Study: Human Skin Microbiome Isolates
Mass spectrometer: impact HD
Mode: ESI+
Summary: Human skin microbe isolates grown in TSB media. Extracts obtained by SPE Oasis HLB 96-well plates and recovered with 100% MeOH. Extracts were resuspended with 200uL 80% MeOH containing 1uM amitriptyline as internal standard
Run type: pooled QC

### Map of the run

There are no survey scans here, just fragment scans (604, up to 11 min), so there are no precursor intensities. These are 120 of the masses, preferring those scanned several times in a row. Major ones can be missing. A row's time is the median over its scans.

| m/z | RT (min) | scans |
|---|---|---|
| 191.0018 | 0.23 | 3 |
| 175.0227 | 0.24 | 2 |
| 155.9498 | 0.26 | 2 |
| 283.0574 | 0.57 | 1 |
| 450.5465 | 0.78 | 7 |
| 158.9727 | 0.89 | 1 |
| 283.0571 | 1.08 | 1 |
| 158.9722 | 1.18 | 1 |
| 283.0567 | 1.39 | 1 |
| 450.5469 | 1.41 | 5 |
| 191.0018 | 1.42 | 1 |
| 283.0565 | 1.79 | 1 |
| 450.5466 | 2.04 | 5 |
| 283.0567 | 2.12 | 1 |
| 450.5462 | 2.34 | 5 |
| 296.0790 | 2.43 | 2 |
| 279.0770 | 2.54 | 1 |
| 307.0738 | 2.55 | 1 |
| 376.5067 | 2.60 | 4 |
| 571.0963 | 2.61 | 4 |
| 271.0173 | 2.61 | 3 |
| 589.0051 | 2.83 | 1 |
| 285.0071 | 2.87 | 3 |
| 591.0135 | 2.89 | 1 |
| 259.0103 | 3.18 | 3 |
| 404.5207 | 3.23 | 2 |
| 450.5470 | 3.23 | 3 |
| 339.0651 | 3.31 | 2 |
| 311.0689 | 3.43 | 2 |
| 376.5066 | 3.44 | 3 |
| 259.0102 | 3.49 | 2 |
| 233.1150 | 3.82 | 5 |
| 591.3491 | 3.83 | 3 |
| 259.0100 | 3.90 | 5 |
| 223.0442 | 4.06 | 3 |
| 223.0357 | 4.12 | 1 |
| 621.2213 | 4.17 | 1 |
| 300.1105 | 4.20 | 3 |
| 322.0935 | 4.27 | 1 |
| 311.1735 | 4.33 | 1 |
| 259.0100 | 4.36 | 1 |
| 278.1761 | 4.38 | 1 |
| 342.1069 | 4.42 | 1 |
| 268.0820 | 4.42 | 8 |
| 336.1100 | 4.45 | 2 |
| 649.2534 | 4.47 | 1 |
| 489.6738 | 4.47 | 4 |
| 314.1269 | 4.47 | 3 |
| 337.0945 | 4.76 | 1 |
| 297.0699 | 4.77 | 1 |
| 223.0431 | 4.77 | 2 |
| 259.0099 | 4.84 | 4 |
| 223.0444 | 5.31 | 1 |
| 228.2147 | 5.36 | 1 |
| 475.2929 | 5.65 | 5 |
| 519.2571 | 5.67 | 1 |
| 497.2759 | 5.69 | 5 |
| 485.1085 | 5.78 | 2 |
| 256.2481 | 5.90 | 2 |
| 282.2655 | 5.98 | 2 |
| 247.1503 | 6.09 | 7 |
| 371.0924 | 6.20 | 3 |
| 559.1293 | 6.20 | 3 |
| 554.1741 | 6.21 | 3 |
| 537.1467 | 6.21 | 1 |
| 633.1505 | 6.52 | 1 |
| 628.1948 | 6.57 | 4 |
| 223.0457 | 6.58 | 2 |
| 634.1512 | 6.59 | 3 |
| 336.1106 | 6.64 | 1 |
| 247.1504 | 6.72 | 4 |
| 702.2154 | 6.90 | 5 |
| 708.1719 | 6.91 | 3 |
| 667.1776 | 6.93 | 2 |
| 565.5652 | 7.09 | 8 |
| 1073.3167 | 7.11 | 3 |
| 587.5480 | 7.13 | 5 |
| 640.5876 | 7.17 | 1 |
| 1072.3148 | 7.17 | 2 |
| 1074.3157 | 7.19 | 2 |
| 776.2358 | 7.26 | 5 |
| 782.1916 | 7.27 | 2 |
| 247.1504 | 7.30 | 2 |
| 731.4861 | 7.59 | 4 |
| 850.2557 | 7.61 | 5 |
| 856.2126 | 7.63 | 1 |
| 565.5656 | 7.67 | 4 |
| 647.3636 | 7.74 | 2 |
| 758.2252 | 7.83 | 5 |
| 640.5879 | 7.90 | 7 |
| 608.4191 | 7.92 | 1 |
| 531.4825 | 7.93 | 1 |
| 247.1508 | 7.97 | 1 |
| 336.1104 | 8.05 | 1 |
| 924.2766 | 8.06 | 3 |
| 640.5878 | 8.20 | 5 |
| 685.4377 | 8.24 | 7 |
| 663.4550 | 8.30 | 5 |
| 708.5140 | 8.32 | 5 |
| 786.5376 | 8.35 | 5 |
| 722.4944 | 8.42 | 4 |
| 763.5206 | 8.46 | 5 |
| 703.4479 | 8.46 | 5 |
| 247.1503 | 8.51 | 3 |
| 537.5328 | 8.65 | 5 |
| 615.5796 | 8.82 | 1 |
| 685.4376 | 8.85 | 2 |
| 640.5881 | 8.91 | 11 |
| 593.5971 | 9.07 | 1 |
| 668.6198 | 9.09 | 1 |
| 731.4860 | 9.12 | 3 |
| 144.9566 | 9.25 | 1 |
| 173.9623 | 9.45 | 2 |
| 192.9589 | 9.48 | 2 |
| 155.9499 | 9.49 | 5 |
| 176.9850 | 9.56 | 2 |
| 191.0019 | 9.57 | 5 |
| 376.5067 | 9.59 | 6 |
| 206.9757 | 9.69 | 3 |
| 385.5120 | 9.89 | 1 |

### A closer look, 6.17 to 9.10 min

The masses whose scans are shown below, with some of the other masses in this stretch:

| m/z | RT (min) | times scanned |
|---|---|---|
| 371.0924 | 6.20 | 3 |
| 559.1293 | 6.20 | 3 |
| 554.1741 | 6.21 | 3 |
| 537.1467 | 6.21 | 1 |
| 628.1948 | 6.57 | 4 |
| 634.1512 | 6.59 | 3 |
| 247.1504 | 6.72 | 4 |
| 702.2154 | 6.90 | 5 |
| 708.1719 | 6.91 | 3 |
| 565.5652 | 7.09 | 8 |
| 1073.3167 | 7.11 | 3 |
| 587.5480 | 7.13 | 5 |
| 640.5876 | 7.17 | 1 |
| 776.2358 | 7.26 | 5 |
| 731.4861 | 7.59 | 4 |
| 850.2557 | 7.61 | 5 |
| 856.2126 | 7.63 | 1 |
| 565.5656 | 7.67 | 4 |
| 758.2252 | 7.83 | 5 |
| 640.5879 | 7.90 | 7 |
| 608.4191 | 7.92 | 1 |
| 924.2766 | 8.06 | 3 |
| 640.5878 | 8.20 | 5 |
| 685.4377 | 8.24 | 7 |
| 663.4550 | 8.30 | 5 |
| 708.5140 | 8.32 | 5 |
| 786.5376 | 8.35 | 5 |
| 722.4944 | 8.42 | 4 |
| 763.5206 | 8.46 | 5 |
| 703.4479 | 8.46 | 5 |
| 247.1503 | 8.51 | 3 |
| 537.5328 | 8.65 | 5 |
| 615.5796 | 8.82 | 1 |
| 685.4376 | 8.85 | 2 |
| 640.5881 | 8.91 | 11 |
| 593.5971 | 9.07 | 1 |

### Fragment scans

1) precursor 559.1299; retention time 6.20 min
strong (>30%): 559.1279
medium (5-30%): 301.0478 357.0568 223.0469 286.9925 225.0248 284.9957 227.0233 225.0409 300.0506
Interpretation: Best ion formula, uncertain: C26H25ClN6NaO3S+. This scan alone may not settle the call.
Possible structures for C26H25ClN6O3S [M+Na]+ (probability):
N#CCCN(C1CCCC1)S(=O)(=O)c1ccc(Nc2ncc3c(n2)-c2ccc(Cl)cc2NC(=O)C3)cc1: 0.08
[C-]#[N+]CCN(C1CCCC1)S(=O)(=O)c1ccc(Nc2ncc3c(n2)-c2ccc(Cl)cc2NC(=O)C3)cc1: 0.03
not listed: 0.89
Peak formulas, by exact mass:
225.0248 C10H10ClN2S+
559.1279 C26H25ClN6NaO3S+ (precursor)

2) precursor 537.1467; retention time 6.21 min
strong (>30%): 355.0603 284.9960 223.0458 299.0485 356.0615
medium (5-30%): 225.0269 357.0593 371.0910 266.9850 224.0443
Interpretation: Best ion formula, uncertain: C26H26ClN6O3S+. Another ion of the same compound would help confirm this.
Peak formulas, by exact mass:
357.0593 C19H16ClNO2S+•

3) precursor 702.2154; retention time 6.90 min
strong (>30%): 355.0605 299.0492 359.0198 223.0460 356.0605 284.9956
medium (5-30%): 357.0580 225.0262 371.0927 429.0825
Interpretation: No confident match or formula.

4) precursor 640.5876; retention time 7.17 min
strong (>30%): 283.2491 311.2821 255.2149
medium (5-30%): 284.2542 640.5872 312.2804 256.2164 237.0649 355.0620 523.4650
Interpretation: Best ion formula, uncertain: C39H78NO5+.

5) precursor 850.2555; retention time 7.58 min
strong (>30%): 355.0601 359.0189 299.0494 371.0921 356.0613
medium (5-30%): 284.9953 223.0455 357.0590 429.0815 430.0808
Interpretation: Best ion formula, uncertain: C42H44NO18+. Another ion of the same compound would help confirm this.
Peak formulas, by exact mass:
223.0455 C7H11O8+
284.9953 C6H7NO12+•
371.0921 C23H15O5+
429.0815 C21H17O10+

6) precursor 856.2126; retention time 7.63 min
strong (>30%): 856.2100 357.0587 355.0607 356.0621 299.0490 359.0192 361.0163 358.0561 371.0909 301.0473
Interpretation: Best ion formula, uncertain: C42H40NaO18+. The selected precursor is its M+1 isotope peak.

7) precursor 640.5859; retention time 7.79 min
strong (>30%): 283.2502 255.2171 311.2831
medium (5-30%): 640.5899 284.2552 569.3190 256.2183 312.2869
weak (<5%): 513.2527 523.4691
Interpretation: Best ion formula, uncertain: C39H78NO5+.

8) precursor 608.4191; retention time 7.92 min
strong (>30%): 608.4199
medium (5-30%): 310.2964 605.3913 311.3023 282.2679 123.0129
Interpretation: Best ion formula, uncertain: C31H64NO6P2+. This scan alone may not settle the call.

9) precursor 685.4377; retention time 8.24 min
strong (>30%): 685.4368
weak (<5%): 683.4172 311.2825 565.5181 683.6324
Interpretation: The ion is C42H63NaO4P+. Another ion of the same compound would help confirm this.

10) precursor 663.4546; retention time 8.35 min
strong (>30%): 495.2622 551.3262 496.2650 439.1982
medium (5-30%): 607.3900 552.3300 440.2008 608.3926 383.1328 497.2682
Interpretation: The ion is C42H64O4P+. This scan alone may not settle the call.

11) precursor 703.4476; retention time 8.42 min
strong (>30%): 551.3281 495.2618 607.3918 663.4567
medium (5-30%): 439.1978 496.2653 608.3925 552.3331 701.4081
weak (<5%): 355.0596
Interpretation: Best ion formula, uncertain: C42H65NaO5P+.
Peak formulas, by exact mass:
495.2618 C28H41NaO4P+
551.3281 C34H48O4P+
607.3918 C38H56O4P+ (C4H9NaO lost)

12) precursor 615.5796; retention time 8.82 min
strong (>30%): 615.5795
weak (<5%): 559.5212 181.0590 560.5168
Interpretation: Likely inorganic or metal-containing ion. This scan alone may not settle the call.

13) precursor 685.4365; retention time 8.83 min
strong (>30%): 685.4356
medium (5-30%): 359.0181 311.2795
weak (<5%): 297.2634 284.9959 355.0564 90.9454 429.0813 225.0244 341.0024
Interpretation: Best ion formula, uncertain: C42H63NaO4P+. Another ion of the same compound would help confirm this.

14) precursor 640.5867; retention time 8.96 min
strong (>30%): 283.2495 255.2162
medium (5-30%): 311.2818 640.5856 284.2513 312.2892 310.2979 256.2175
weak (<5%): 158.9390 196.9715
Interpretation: Best ion formula, uncertain: C39H78NO5+.

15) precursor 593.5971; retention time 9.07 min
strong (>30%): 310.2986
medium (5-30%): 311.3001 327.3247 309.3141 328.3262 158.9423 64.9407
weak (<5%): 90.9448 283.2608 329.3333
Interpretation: Tentative formulas, best first: C38H77N2O2+ 0.18.

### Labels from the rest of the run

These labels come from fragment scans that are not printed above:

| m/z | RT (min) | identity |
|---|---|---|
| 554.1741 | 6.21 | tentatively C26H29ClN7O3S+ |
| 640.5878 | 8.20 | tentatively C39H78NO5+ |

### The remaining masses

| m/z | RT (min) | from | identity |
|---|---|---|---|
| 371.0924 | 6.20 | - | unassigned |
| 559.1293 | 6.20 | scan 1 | tentatively C26H25ClN6NaO3S+ |
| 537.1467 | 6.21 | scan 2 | tentatively C26H26ClN6O3S+ |
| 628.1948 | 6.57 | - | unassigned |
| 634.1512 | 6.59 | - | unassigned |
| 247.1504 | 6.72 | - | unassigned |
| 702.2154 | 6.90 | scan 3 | unassigned |
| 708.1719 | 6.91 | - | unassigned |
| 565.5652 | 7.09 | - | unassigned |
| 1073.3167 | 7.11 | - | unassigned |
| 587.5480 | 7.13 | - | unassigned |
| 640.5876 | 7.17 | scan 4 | tentatively C39H78NO5+ |
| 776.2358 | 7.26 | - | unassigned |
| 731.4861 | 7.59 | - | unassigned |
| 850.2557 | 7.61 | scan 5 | tentatively C42H44NO18+ |
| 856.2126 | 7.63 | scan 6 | perhaps an isotope peak of C42H40NaO18+ |
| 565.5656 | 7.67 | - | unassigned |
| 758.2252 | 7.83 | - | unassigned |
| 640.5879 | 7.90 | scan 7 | tentatively C39H78NO5+ |
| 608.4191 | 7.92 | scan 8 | tentatively C31H64NO6P2+ |
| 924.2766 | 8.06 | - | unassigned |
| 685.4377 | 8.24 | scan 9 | probably C42H63NaO4P+ |
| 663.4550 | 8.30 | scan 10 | probably C42H64O4P+ |
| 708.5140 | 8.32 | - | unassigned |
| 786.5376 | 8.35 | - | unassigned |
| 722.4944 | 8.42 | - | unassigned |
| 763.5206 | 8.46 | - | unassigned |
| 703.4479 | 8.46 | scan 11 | tentatively C42H65NaO5P+ |
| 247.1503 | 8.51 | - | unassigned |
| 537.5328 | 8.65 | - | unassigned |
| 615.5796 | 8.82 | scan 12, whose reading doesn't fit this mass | unassigned |
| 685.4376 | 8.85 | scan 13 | tentatively C42H63NaO4P+ |
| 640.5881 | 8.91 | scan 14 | tentatively C39H78NO5+ |
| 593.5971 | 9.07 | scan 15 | unassigned |